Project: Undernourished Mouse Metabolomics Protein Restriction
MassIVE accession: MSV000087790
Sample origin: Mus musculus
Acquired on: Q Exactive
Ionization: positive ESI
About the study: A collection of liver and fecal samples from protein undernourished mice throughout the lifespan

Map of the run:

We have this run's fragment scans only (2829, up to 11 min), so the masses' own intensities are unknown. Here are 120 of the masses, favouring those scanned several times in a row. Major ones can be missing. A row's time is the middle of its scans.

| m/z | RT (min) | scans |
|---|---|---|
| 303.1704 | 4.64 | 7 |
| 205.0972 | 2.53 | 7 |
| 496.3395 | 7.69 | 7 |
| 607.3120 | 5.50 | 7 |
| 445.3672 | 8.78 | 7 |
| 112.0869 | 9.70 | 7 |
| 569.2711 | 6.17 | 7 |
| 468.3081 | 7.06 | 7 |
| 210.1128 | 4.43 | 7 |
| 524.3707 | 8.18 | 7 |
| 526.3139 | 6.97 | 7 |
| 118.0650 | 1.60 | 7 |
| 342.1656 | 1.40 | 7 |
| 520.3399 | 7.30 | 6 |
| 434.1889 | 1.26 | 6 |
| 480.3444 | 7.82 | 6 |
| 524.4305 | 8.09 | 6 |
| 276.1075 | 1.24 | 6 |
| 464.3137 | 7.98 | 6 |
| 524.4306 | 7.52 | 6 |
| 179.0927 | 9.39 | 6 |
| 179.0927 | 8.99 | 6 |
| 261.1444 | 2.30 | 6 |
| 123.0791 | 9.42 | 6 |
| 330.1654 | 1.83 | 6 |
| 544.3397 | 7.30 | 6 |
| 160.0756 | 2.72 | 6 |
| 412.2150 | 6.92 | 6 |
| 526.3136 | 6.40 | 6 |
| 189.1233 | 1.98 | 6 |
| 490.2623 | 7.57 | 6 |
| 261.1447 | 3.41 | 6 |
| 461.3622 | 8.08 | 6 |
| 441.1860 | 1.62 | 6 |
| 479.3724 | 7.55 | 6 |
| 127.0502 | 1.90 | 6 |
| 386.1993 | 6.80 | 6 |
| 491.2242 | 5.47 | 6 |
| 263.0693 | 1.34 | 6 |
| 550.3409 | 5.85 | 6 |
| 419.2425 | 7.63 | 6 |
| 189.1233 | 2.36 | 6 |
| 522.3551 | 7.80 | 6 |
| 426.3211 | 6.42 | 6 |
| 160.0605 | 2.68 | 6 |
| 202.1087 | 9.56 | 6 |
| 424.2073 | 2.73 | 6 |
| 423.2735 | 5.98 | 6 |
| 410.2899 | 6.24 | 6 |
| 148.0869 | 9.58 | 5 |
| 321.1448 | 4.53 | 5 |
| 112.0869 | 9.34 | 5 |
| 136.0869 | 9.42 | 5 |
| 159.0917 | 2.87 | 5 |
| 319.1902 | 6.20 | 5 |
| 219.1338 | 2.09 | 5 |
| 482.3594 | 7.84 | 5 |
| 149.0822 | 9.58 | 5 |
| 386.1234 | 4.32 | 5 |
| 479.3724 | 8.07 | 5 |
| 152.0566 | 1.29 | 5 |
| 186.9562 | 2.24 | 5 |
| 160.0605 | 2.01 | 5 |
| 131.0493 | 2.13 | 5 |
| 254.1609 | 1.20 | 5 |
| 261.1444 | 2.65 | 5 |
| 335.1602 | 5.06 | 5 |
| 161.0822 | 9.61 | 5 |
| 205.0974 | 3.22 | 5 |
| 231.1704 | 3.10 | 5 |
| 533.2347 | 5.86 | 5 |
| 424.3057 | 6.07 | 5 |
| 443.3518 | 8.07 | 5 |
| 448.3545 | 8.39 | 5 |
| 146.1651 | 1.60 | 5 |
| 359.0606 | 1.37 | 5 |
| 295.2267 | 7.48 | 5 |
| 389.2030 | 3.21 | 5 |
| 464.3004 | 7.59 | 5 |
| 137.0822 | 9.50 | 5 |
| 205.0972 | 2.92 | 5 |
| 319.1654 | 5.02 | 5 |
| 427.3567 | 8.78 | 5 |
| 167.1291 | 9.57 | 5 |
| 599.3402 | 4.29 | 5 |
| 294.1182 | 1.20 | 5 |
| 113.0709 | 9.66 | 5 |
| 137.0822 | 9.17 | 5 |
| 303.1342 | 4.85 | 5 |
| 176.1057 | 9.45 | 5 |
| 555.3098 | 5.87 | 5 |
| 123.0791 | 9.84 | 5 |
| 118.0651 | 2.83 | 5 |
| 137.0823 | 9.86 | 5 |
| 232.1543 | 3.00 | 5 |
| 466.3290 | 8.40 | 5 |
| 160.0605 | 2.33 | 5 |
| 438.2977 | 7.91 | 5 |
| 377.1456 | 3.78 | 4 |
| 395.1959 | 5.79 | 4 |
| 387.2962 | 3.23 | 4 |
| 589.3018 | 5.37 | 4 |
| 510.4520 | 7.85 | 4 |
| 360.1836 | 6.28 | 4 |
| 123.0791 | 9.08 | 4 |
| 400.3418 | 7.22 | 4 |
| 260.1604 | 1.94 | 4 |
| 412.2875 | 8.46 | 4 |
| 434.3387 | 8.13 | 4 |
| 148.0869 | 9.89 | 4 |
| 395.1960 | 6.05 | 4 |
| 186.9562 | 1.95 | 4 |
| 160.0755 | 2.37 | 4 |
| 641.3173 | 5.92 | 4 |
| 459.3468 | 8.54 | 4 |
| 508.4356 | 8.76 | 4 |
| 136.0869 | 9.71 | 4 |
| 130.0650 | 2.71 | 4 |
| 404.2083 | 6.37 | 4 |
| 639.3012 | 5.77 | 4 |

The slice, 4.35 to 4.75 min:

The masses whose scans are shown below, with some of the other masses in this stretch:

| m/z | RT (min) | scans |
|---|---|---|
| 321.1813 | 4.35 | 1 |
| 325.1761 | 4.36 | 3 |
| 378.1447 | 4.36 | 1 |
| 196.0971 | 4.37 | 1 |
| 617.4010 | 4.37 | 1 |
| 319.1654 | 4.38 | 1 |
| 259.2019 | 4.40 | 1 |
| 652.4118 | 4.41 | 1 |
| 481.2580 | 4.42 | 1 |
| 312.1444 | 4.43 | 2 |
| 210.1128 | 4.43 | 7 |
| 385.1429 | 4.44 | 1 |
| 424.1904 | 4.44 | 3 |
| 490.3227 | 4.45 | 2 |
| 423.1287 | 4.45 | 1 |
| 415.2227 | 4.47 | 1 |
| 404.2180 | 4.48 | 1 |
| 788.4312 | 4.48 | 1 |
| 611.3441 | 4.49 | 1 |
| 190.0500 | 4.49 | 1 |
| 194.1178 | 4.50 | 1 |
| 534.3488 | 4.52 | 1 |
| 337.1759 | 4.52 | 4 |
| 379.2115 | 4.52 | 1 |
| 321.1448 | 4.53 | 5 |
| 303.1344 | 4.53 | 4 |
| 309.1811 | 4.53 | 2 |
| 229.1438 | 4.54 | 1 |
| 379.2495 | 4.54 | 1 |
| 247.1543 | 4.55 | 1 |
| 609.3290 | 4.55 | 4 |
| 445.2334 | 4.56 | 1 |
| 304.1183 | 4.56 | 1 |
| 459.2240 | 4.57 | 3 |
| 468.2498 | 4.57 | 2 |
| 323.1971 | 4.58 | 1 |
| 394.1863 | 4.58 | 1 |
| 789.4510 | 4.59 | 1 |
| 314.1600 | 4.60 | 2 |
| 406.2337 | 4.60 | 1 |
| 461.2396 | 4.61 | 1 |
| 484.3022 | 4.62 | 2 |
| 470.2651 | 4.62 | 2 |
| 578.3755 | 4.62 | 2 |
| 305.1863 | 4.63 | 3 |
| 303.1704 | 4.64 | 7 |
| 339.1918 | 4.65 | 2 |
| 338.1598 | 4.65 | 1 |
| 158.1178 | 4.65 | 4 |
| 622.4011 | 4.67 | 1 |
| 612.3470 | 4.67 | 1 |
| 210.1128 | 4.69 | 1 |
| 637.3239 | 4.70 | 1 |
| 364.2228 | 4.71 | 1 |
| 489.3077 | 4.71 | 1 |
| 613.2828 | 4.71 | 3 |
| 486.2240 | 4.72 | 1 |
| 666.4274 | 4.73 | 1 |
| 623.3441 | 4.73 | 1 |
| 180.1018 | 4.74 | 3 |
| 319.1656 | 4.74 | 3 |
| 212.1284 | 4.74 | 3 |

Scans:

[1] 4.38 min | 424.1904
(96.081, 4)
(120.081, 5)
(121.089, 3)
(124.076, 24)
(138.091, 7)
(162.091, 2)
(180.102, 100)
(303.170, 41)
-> Small ions: 138.091 C8H12NO+, 124.076 C7H10NO+. Tentative formulas, best first: C20H30N3O5S+, score 0.32.

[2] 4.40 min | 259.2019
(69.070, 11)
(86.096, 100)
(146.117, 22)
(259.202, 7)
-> C13H27N2O3+; most likely C13H26N2O3 as [M+H]+. No structure assigned. Class: Carboxylic acids and derivatives.
Peak assignments:
- m/z 69.070 C5H9+
- m/z 86.096 C5H12N+
- m/z 146.117 C7H16NO2+
- m/z 259.202 precursor

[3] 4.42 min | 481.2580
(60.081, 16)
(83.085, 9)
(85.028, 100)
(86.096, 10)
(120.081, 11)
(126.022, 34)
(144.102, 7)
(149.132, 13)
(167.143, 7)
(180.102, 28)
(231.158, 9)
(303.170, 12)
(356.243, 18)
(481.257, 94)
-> C21H41N2O8S+; most likely C21H40N2O8S as [M+H]+. No structure assigned. Class: Fatty Acyls.
Chance of each structure for C21H40N2O8S [M+H]+:
- 0.22 C[N+](C)(C)CC(CC(=O)[O-])OC(=O)CCCCCCCCCCC(=O)NCCS(=O)(=O)O (in silico)
- 0.78 none of these
Peak assignments:
- m/z 60.081 C3H10N+
- m/z 83.085 C6H11+
- m/z 85.028 C4H5O2+
- m/z 86.096 C5H12N+
- m/z 120.081 C8H10N+
- m/z 126.022 C2H8NO3S+
- m/z 144.102 C7H14NO2+
- m/z 149.132 C11H17+
- m/z 167.143 C11H19O+
- m/z 180.102 C10H14NO2+
- m/z 231.158 C12H23O4+
- m/z 356.243 C19H34NO5+
- m/z 481.257 precursor

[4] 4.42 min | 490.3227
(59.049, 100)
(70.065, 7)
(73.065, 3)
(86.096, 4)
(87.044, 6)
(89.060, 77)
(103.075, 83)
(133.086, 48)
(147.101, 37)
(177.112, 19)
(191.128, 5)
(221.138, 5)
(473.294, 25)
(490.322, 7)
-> Composition C21H48NO11+; not identified further. Class: Organooxygen compounds.
Peak assignments:
- m/z 59.049 C3H7O+
- m/z 87.044 C4H7O2+
- m/z 89.060 C4H9O2+
- m/z 103.075 C5H11O2+
- m/z 133.086 C6H13O3+
- m/z 147.101 C7H15O3+
- m/z 177.112 C8H17O4+
- m/z 191.128 C9H19O4+
- m/z 221.138 C10H21O5+
- m/z 473.294 C21H45O11+ loss of NH3
- m/z 490.322 precursor

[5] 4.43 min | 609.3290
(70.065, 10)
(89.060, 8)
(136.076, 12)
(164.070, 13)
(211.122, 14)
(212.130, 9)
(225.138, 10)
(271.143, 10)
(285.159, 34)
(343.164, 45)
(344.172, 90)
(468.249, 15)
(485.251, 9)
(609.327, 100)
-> Best ion formula, uncertain: C33H45N4O7+.
Peak assignments:
- m/z 70.065 C4H8N+
- m/z 136.076 C8H10NO+
- m/z 164.070 C9H10NO2+
- m/z 211.122 C14H15N2+
- m/z 225.138 C15H17N2+
- m/z 271.143 C16H19N2O2+
- m/z 285.159 C17H21N2O2+
- m/z 343.164 C19H23N2O4+
- m/z 344.172 C19H24N2O4+•
- m/z 468.249 C26H34N3O5+
- m/z 609.327 precursor

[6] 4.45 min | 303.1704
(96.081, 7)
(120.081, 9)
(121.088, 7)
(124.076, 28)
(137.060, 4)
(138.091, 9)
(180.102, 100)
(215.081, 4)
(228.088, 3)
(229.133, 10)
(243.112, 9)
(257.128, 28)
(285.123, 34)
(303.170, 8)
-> Best ion formula, uncertain: C17H23N2O3+.
Peak assignments:
- m/z 96.081 C6H10N+
- m/z 120.081 C8H10N+
- m/z 124.076 C7H10NO+
- m/z 138.091 C8H12NO+
- m/z 180.102 C10H14NO2+
- m/z 229.133 C14H17N2O+ loss of C3H6O2
- m/z 243.112 C14H15N2O2+ loss of C3H8O
- m/z 257.128 C15H17N2O2+ loss of C2H6O
- m/z 303.170 precursor

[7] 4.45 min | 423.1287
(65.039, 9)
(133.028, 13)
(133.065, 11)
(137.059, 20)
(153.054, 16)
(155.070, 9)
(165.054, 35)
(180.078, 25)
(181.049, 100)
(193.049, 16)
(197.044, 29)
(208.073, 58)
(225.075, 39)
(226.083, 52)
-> C20H23O10+; most likely C20H22O10 as [M+H]+. No structure assigned.
Chance of each structure for C20H22O10 [M+H]+:
- 0.47 COc1cc(C(=O)C(CO)Oc2c(OC)cc(C(=O)O)cc2OC)cc(OC)c1O
- 0.53 none of these
Peak assignments:
- m/z 65.039 C5H5+
- m/z 133.028 C8H5O2+
- m/z 133.065 C9H9O+
- m/z 137.059 C8H9O2+
- m/z 153.054 C8H9O3+
- m/z 155.070 C8H11O3+
- m/z 165.054 C9H9O3+
- m/z 180.078 C10H12O3+•
- m/z 181.049 C9H9O4+
- m/z 193.049 C10H9O4+
- m/z 197.044 C9H9O5+
- m/z 208.073 C11H12O4+•
- m/z 225.075 C11H13O5+
- m/z 226.083 C11H14O5+•

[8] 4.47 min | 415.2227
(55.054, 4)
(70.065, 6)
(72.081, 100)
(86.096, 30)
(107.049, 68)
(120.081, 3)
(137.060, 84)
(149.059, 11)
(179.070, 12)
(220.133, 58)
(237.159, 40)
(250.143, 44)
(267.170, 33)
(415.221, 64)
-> C23H31N2O5+; most likely C23H30N2O5 as [M+H]+. No structure assigned. Class: Phenols.
Chance of each structure for C23H30N2O5 [M+H]+:
- 0.21 COc1cc(CCC(=O)NCCCCNC(=O)CCc2ccc(O)cc2)ccc1O (in silico)
- 0.79 none of these
Peak assignments:
- m/z 55.054 C4H7+
- m/z 70.065 C4H8N+
- m/z 72.081 C4H10N+
- m/z 86.096 C5H12N+
- m/z 107.049 C7H7O+
- m/z 137.060 C8H9O2+
- m/z 149.059 C9H9O2+
- m/z 179.070 C10H11O3+
- m/z 220.133 C13H18NO2+
- m/z 237.159 C13H21N2O2+
- m/z 250.143 C14H20NO3+
- m/z 267.170 C14H23N2O3+
- m/z 415.221 precursor

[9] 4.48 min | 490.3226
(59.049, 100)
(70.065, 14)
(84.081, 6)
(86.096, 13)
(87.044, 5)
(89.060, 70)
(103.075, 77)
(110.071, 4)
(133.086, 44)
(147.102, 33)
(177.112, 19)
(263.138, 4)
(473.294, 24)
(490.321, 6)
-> Likely COCCOCCOCCOCCOCCOCCOCCOCCOCCOCCO (C21H44O11, [M+NH4]+). Class: Organooxygen compounds.
Chance of each structure for C21H44O11 [M+NH4]+:
- 0.73 COCCOCCOCCOCCOCCOCCOCCOCCOCCOCCO
- 0.27 none of these
Peak assignments:
- m/z 59.049 C3H7O+
- m/z 87.044 C4H7O2+
- m/z 89.060 C4H9O2+
- m/z 103.075 C5H11O2+ from *CCOCCOC
- m/z 133.086 C6H13O3+
- m/z 147.102 C7H15O3+ from *CCOCCOCCOC
- m/z 177.112 C8H17O4+
- m/z 473.294 C21H45O11+ loss of NH3
- m/z 490.321 precursor

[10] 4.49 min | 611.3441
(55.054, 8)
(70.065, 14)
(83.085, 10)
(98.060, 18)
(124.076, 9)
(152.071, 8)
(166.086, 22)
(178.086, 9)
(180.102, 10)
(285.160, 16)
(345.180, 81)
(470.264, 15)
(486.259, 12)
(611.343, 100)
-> C33H47N4O7+; most likely C33H46N4O7 as [M+H]+. No structure assigned. Class: Tetrapyrroles and derivatives.
Chance of each structure for C33H46N4O7 [M+H]+:
- 0.09 CCC1C(C=C2NC(Cc3[nH]c(CC4NC(=O)C(C(C)O)=C4C)c(C)c3CCC(=O)O)=C(CCC(=O)O)C2C)NC(=O)C1C
- 0.07 CCC1C(CC2=NC(Cc3[nH]c(CC4NC(=O)C(CCO)=C4C)c(C)c3CCC(=O)O)C(CCC(=O)O)=C2C)NC(=O)C1C (in silico)
- 0.04 CCC1=C(C)C(Cc2[nH]c(Cc3[nH]c(CC4NC(=O)C(C)C4CCO)c(C)c3CCC(=O)O)c(CCC(=O)O)c2C)NC1=O (in silico)
- 0.80 none of these
Peak assignments:
- m/z 55.054 C4H7+
- m/z 70.065 C4H8N+
- m/z 83.085 C6H11+
- m/z 98.060 C5H8NO+
- m/z 124.076 C7H10NO+
- m/z 152.071 C8H10NO2+
- m/z 166.086 C9H12NO2+
- m/z 178.086 C10H12NO2+
- m/z 180.102 C10H14NO2+
- m/z 285.160 C17H21N2O2+
- m/z 345.180 C19H25N2O4+
- m/z 470.264 C26H36N3O5+
- m/z 486.259 C26H36N3O6+
- m/z 611.343 precursor

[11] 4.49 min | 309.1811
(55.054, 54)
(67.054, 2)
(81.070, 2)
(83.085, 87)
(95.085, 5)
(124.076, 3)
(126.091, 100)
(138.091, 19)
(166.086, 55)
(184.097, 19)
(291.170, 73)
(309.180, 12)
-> Best ion formula, uncertain: C16H25N2O4+. The call may need more than this one scan.
Peak assignments:
- m/z 55.054 C4H7+
- m/z 83.085 C6H11+
- m/z 95.085 C7H11+
- m/z 126.091 C7H12NO+
- m/z 138.091 C8H12NO+
- m/z 166.086 C9H12NO2+
- m/z 184.097 C9H14NO3+
- m/z 291.170 C16H23N2O3+ loss of H2O
- m/z 309.180 precursor

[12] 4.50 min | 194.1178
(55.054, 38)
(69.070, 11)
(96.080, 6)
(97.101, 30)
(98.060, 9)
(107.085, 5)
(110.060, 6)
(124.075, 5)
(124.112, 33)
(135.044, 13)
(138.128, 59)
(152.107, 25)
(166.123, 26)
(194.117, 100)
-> Composition C11H16NO2+; not identified further.
Peak assignments:
- m/z 55.054 C4H7+
- m/z 69.070 C5H9+
- m/z 96.080 C6H10N+ loss of C5H6O2
- m/z 97.101 C7H13+ loss of C4H3NO2
- m/z 98.060 C5H8NO+ loss of C6H8O
- m/z 107.085 C8H11+ loss of C3H5NO2
- m/z 110.060 C6H8NO+ loss of C5H8O
- m/z 124.075 C7H10NO+ loss of C4H6O
- m/z 124.112 C8H14N+ loss of C3H2O2
- m/z 135.044 C8H7O2+ loss of C3H9N
- m/z 138.128 C9H16N+ loss of C2O2
- m/z 152.107 C9H14NO+ loss of C2H2O
- m/z 166.123 C10H16NO+ loss of CO
- m/z 194.117 precursor

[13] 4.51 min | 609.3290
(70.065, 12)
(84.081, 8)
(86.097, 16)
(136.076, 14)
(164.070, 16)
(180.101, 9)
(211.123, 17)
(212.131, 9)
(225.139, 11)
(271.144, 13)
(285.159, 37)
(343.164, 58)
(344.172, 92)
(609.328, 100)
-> Best ion formula, uncertain: C33H45N4O7+.
Peak assignments:
- m/z 70.065 C4H8N+
- m/z 84.081 C5H10N+
- m/z 86.097 C5H12N+
- m/z 136.076 C8H10NO+
- m/z 164.070 C9H10NO2+
- m/z 180.101 C10H14NO2+
- m/z 211.123 C14H15N2+
- m/z 212.131 C14H16N2+•
- m/z 225.139 C15H17N2+
- m/z 271.144 C16H19N2O2+
- m/z 285.159 C17H21N2O2+
- m/z 343.164 C19H23N2O4+
- m/z 344.172 C19H24N2O4+•
- m/z 609.328 precursor

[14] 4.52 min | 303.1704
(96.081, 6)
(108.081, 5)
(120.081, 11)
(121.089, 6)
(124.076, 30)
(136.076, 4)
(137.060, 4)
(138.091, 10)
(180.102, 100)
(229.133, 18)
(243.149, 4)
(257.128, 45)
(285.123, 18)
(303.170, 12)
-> Best ion formula, uncertain: C17H23N2O3+.
Peak assignments:
- m/z 96.081 C6H10N+
- m/z 108.081 C7H10N+
- m/z 120.081 C8H10N+
- m/z 124.076 C7H10NO+
- m/z 137.060 C8H9O2+
- m/z 138.091 C8H12NO+
- m/z 180.102 C10H14NO2+
- m/z 229.133 C14H17N2O+ loss of C3H6O2
- m/z 243.149 C15H19N2O+ loss of C2H4O2
- m/z 257.128 C15H17N2O2+ loss of C2H6O
- m/z 303.170 precursor

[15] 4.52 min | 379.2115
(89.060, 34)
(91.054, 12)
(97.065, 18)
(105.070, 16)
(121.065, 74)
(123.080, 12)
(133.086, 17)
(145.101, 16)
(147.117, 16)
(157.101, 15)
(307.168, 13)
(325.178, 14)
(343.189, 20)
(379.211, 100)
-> [M+H]+ of C21H30O6. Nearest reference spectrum 18-hydroxycortisol, C1CC(O)(C(=O)CO)C2(CO)CC(O)C3C(CCC4=CC(=O)CCC43C)C12; the fit is partial, so an isomer is as likely. Compound class: Steroids and steroid derivatives.
Peak assignments:
- m/z 91.054 C7H7+
- m/z 97.065 C6H9O+
- m/z 105.070 C8H9+
- m/z 121.065 C8H9O+
- m/z 123.080 C8H11O+
- m/z 145.101 C11H13+
- m/z 147.117 C11H15+
- m/z 157.101 C12H13+
- m/z 379.211 precursor

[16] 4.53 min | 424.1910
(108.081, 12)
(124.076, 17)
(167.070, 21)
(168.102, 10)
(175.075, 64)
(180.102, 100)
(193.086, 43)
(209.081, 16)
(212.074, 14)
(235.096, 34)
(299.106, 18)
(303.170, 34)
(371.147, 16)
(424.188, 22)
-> Small ions: 124.076 C7H10NO+, 108.081 C7H10N+.

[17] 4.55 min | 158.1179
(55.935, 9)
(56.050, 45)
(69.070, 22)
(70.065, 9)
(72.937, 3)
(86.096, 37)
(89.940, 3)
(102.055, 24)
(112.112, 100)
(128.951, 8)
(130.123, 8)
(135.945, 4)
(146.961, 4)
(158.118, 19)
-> C8H16NO2+; most likely C8H15NO2 as [M+H]+. No structure assigned.
Chance of each structure for C8H15NO2 [M+H]+:
- 0.13 2-(ethenylamino)-4-methylpentanoic acid, C=CNC(CC(C)C)C(=O)O
- 0.04 2-methyl-4-(2-methylpropyl)-1,3-oxazolidin-5-one, CC(C)CC1NC(C)OC1=O
- 0.83 none of these
Peak assignments:
- m/z 56.050 C3H6N+
- m/z 69.070 C5H9+ loss of C3H7NO2
- m/z 70.065 C4H8N+ loss of C4H8O2
- m/z 86.096 C5H12N+ loss of C3H4O2
- m/z 102.055 C4H8NO2+ loss of C4H8
- m/z 112.112 C7H14N+ loss of CH2O2
- m/z 130.123 C7H16NO+ loss of CO
- m/z 158.118 precursor

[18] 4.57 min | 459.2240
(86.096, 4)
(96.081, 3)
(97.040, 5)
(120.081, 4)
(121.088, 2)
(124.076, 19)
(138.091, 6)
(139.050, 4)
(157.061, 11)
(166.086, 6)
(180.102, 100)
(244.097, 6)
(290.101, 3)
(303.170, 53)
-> Tentative formulas, best first: C23H31N4O6+, score 0.53. If right, neutral C23H30N4O6, [M+H]+. Under C23H31N4O6+: fragments: 303.170 C17H23N2O3+, 244.097 C14H14NO3+, 180.102 C10H14NO2+, 166.086 C9H12NO2+, 157.061 C6H9N2O3+, 138.091 C8H12NO+, 124.076 C7H10NO+, 120.081 C8H10N+, 97.040 C4H5N2O+.

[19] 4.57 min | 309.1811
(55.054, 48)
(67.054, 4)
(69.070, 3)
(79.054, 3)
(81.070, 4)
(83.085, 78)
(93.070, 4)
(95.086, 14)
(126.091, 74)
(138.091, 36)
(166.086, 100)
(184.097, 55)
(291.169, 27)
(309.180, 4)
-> Best ion formula, uncertain: C16H25N2O4+.
Peak assignments:
- m/z 55.054 C4H7+
- m/z 83.085 C6H11+
- m/z 95.086 C7H11+
- m/z 126.091 C7H12NO+
- m/z 138.091 C8H12NO+
- m/z 166.086 C9H12NO2+
- m/z 184.097 C9H14NO3+
- m/z 291.169 C16H23N2O3+ loss of H2O
- m/z 309.180 precursor

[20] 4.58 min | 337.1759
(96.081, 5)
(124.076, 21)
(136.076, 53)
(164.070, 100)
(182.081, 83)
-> Best ion formula, uncertain: C17H25N2O5+. This ion alone may not settle the call.
Peak assignments:
- m/z 96.081 C6H10N+
- m/z 124.076 C7H10NO+
- m/z 136.076 C8H10NO+
- m/z 164.070 C9H10NO2+
- m/z 182.081 C9H12NO3+

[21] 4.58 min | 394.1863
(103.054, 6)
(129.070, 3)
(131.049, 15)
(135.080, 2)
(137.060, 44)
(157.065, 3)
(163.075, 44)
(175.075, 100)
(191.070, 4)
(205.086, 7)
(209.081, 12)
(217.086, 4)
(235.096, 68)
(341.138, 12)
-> C20H28NO7+; most likely C20H24O7 as [M+NH4]+. No structure assigned.
Peak assignments:
- m/z 103.054 C8H7+
- m/z 131.049 C9H7O+
- m/z 137.060 C8H9O2+
- m/z 163.075 C10H11O2+
- m/z 175.075 C11H11O2+
- m/z 191.070 C11H11O3+
- m/z 205.086 C12H13O3+
- m/z 209.081 C11H13O4+
- m/z 235.096 C13H15O4+
- m/z 341.138 C20H21O5+ loss of 2 H2O + NH3

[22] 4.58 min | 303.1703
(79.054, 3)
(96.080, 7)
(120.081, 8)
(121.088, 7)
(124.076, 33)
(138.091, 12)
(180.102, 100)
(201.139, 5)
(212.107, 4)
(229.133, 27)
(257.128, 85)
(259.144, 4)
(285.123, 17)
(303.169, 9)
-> Best ion formula, uncertain: C17H23N2O3+.
Peak assignments:
- m/z 96.080 C6H10N+
- m/z 120.081 C8H10N+
- m/z 124.076 C7H10NO+
- m/z 138.091 C8H12NO+
- m/z 180.102 C10H14NO2+
- m/z 201.139 C13H17N2+
- m/z 229.133 C14H17N2O+ loss of C3H6O2
- m/z 257.128 C15H17N2O2+ loss of C2H6O
- m/z 259.144 C15H19N2O2+ loss of C2H4O
- m/z 303.169 precursor

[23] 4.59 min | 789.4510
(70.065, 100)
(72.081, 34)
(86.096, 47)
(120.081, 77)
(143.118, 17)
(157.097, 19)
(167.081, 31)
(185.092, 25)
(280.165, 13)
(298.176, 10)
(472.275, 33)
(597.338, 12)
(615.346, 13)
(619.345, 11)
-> C38H61N8O10+; most likely C38H60N8O10 as [M+H]+. No structure assigned. Class: Polypeptides.
Peak assignments:
- m/z 70.065 C4H8N+
- m/z 72.081 C4H10N+
- m/z 86.096 C5H12N+
- m/z 120.081 C8H10N+
- m/z 143.118 C7H15N2O+
- m/z 157.097 C7H13N2O2+
- m/z 167.081 C8H11N2O2+
- m/z 185.092 C8H13N2O3+
- m/z 280.165 C14H22N3O3+
- m/z 298.176 C14H24N3O4+
- m/z 472.275 C21H38N5O7+
- m/z 615.346 C26H47N8O9+

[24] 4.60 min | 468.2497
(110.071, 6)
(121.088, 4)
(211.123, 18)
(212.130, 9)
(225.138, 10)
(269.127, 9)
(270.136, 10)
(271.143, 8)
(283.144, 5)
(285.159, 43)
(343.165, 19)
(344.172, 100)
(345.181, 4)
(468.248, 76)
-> Best ion formula, uncertain: C26H34N3O5+. The call may need more than this one scan.
Peak assignments:
- m/z 110.071 C5H8N3+
- m/z 211.123 C14H15N2+
- m/z 225.138 C15H17N2+
- m/z 269.127 C16H17N2O2+
- m/z 270.136 C16H18N2O2+•
- m/z 271.143 C16H19N2O2+
- m/z 283.144 C17H19N2O2+
- m/z 285.159 C17H21N2O2+
- m/z 343.165 C19H23N2O4+
- m/z 344.172 C19H24N2O4+•
- m/z 468.248 precursor

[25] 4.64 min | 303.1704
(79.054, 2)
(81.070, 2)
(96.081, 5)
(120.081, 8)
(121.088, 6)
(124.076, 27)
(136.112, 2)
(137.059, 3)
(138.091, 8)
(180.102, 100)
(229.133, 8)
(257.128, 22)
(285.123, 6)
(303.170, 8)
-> Best ion formula, uncertain: C17H23N2O3+.
Peak assignments:
- m/z 96.081 C6H10N+
- m/z 120.081 C8H10N+
- m/z 124.076 C7H10NO+
- m/z 138.091 C8H12NO+
- m/z 180.102 C10H14NO2+
- m/z 229.133 C14H17N2O+ loss of C3H6O2
- m/z 257.128 C15H17N2O2+ loss of C2H6O
- m/z 303.170 precursor

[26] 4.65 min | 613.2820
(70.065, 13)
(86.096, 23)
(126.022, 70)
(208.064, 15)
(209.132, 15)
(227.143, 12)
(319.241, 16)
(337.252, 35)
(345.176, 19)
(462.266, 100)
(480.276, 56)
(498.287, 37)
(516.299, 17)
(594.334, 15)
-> Composition C26H49N2O10S2+; not identified further. Class: Steroids and steroid derivatives.
Peak assignments:
- m/z 70.065 C4H8N+
- m/z 86.096 C5H12N+
- m/z 126.022 C2H8NO3S+
- m/z 208.064 C7H14NO4S+
- m/z 227.143 C16H19O+
- m/z 345.176 C13H29O10+
- m/z 516.299 C26H46NO7S+ loss of H3NO3S

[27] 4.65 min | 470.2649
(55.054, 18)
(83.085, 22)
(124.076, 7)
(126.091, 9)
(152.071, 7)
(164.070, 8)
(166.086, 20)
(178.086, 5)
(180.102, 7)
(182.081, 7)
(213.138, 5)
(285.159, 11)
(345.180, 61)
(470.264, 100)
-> Tentative formulas, best first: C26H36N3O5+, score 0.50. Under C26H36N3O5+: fragment formulas: 345.180 C19H25N2O4+, 285.159 C17H21N2O2+, 213.138 C14H17N2+, 182.081 C9H12NO3+, 180.102 C10H14NO2+, 178.086 C10H12NO2+, 166.086 C9H12NO2+, 164.070 C9H10NO2+, 152.071 C8H10NO2+, 126.091 C7H12NO+, 124.076 C7H10NO+, 83.085 C6H11+, 55.054 C4H7+.

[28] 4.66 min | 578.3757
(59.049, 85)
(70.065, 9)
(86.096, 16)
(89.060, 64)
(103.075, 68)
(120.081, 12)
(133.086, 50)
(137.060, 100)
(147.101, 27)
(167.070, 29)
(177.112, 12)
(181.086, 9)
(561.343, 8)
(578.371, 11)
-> Tentatively COCCOCCOCCOCCOCCOCCOCCOCCOCCOCCOCCOCCO (C25H52O13, [M+NH4]+). Class: Organooxygen compounds.
Chance of each structure for C25H52O13 [M+NH4]+:
- 0.69 COCCOCCOCCOCCOCCOCCOCCOCCOCCOCCOCCOCCO
- 0.31 none of these
Peak assignments:
- m/z 59.049 C3H7O+
- m/z 89.060 C4H9O2+
- m/z 103.075 C5H11O2+
- m/z 133.086 C6H13O3+
- m/z 137.060 C8H9O2+
- m/z 147.101 C7H15O3+
- m/z 167.070 C9H11O3+
- m/z 177.112 C8H17O4+
- m/z 181.086 C10H13O3+
- m/z 578.371 precursor

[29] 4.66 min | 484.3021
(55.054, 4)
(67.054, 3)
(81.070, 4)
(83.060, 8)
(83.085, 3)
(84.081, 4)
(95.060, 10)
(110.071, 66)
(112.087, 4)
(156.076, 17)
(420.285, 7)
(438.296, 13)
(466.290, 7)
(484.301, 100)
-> C24H42N3O7+; most likely C24H41N3O7 as [M+H]+. No structure assigned. Class: Carboxylic acids and derivatives. A better scan would help confirm this.
Peak assignments:
- m/z 55.054 C4H7+
- m/z 67.054 C5H7+
- m/z 81.070 C6H9+
- m/z 83.060 C4H7N2+
- m/z 83.085 C6H11+
- m/z 84.081 C5H10N+
- m/z 95.060 C5H7N2+
- m/z 110.071 C5H8N3+
- m/z 112.087 C5H10N3+
- m/z 156.076 C6H10N3O2+
- m/z 420.285 C23H38N3O4+ loss of CH2O2 + H2O
- m/z 438.296 C23H40N3O5+ loss of CH2O2
- m/z 466.290 C24H40N3O6+ loss of H2O
- m/z 484.301 precursor

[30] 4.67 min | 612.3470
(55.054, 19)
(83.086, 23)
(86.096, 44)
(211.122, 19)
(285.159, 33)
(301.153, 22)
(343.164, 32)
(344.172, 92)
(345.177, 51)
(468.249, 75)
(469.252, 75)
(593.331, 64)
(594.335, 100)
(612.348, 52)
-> Precursor loses H2O to 594.335. Small ions: 86.096 C5H12N+, 83.086 C6H11+, 55.054 C4H7+. Commonly read as 86.096 (leucine or isoleucine immonium), though other structures fit.

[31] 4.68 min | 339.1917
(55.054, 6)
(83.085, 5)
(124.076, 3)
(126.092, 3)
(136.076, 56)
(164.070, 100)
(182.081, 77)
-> Tentative formulas, best first: C17H27N2O5+, score 0.77. If right, neutral C17H26N2O5, [M+H]+. Under C17H27N2O5+: assigned product ions: 182.081 C9H12NO3+, 164.070 C9H10NO2+, 136.076 C8H10NO+, 83.085 C6H11+, 55.054 C4H7+.

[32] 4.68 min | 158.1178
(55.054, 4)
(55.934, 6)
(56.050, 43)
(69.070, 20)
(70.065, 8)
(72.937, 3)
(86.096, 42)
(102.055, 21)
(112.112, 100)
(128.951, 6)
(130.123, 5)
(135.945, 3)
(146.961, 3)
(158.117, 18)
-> C8H16NO2+; most likely C8H15NO2 as [M+H]+. No structure assigned.
Chance of each structure for C8H15NO2 [M+H]+:
- 0.13 2-(ethenylamino)-4-methylpentanoic acid, C=CNC(CC(C)C)C(=O)O
- 0.04 2-methyl-4-(2-methylpropyl)-1,3-oxazolidin-5-one, CC(C)CC1NC(C)OC1=O
- 0.83 none of these
Peak assignments:
- m/z 56.050 C3H6N+
- m/z 69.070 C5H9+ loss of C3H7NO2
- m/z 70.065 C4H8N+ loss of C4H8O2
- m/z 86.096 C5H12N+ loss of C3H4O2
- m/z 102.055 C4H8NO2+ loss of C4H8
- m/z 112.112 C7H14N+ loss of CH2O2
- m/z 130.123 C7H16NO+ loss of CO
- m/z 158.117 precursor

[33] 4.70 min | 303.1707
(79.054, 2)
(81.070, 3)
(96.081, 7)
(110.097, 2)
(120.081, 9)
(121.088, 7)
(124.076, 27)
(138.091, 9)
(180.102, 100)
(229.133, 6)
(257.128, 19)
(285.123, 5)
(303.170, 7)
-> Best ion formula, uncertain: C17H23N2O3+.
Peak assignments:
- m/z 96.081 C6H10N+
- m/z 120.081 C8H10N+
- m/z 124.076 C7H10NO+
- m/z 138.091 C8H12NO+
- m/z 180.102 C10H14NO2+
- m/z 229.133 C14H17N2O+ loss of C3H6O2
- m/z 257.128 C15H17N2O2+ loss of C2H6O
- m/z 303.170 precursor

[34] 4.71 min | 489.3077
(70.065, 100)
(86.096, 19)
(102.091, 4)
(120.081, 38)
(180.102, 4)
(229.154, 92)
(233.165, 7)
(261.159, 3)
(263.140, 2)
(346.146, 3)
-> Composition C26H41N4O5+; not identified further. Class: Polypeptides.
Peak assignments:
- m/z 70.065 C4H8N+
- m/z 86.096 C5H12N+
- m/z 120.081 C8H10N+
- m/z 180.102 C10H14NO2+
- m/z 229.154 C11H21N2O3+
- m/z 233.165 C14H21N2O+

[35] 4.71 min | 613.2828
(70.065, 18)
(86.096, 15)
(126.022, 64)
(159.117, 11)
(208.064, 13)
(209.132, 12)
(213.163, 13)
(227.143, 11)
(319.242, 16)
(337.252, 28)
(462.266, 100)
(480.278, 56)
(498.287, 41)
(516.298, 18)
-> Composition C26H49N2O10S2+; not identified further. Class: Steroids and steroid derivatives.
Peak assignments:
- m/z 70.065 C4H8N+
- m/z 86.096 C5H12N+
- m/z 126.022 C2H8NO3S+
- m/z 159.117 C12H15+
- m/z 208.064 C7H14NO4S+
- m/z 213.163 C16H21+
- m/z 227.143 C16H19O+
- m/z 516.298 C26H46NO7S+ loss of H3NO3S

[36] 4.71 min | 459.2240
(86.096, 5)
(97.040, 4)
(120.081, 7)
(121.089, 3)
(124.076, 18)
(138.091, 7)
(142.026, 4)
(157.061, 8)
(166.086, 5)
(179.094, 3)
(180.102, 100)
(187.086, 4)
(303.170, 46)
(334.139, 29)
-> Small ions: 157.061 C6H9N2O3+, 138.091 C8H12NO+, 124.076 C7H10NO+, 120.081 C8H10N+, 86.096 C5H12N+. Tentative formulas, best first: C23H31N4O6+, score 0.44.

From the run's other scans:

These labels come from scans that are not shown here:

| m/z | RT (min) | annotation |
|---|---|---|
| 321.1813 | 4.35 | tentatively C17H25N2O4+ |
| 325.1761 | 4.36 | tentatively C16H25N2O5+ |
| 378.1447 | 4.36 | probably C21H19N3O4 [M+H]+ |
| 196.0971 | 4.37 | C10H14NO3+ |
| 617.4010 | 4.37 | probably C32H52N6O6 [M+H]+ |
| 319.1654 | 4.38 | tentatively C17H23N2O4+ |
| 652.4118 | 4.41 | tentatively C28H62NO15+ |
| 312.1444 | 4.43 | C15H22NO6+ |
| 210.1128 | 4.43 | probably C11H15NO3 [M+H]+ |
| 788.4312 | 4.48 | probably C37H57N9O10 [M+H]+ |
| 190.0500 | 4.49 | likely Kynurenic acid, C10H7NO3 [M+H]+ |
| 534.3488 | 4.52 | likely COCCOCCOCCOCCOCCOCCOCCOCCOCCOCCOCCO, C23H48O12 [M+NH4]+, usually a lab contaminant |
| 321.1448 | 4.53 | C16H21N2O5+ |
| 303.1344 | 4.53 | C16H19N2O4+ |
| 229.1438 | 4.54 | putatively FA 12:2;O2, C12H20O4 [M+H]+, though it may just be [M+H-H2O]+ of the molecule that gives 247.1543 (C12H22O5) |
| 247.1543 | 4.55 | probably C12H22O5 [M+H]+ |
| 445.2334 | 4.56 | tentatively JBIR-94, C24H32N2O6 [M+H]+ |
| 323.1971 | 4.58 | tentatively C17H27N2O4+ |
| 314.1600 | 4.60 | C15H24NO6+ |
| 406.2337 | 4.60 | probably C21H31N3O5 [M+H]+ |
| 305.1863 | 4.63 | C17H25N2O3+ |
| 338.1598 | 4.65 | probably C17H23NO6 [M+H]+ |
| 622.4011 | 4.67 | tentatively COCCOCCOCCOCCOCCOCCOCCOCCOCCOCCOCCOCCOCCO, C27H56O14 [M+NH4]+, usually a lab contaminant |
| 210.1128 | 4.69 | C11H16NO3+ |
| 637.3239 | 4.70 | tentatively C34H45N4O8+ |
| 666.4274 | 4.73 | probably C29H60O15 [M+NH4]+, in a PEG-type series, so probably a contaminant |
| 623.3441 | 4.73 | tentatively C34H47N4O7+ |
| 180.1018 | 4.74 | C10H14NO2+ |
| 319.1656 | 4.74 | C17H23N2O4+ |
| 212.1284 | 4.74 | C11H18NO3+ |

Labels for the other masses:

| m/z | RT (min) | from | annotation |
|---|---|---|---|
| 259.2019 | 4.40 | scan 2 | probably C13H26N2O3 [M+H]+ |
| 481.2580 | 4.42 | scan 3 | probably C21H40N2O8S [M+H]+ |
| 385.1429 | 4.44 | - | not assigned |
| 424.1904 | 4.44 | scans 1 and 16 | not assigned |
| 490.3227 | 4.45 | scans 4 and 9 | likely COCCOCCOCCOCCOCCOCCOCCOCCOCCOCCO, C21H44O11 [M+NH4]+, usually a lab contaminant |
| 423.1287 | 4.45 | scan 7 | probably C20H22O10 [M+H]+ |
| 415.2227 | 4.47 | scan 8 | probably C23H30N2O5 [M+H]+ |
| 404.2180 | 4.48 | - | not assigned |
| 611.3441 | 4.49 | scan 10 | probably C33H46N4O7 [M+H]+ |
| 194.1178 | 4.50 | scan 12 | C11H16NO2+ |
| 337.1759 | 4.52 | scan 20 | tentatively C17H25N2O5+ |
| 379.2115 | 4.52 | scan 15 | tentatively 18-hydroxycortisol or an isomer, C21H30O6 [M+H]+ |
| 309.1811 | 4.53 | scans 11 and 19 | tentatively C16H25N2O4+ |
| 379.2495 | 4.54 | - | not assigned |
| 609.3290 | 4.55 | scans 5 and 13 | tentatively C33H45N4O7+ |
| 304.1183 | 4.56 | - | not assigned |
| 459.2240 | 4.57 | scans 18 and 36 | not assigned |
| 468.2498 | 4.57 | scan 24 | tentatively C26H34N3O5+ |
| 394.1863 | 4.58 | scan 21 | probably C20H24O7 [M+NH4]+ |
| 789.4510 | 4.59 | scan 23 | probably C38H60N8O10 [M+H]+ |
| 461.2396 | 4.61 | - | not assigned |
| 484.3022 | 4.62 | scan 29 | probably C24H41N3O7 [M+H]+ |
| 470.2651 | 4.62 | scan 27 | not assigned |
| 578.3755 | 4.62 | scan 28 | tentatively COCCOCCOCCOCCOCCOCCOCCOCCOCCOCCOCCOCCO, C25H52O13 [M+NH4]+, usually a lab contaminant |
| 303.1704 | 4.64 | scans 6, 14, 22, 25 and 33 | tentatively C17H23N2O3+ |
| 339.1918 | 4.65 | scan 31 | not assigned |
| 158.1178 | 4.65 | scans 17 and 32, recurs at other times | probably C8H15NO2 [M+H]+ (perhaps background, or a peak's tail) |
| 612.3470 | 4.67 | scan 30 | not assigned |
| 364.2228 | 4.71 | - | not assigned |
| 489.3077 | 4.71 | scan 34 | C26H41N4O5+ |
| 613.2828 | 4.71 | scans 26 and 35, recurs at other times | C26H49N2O10S2+ (perhaps background, or a peak's tail) |
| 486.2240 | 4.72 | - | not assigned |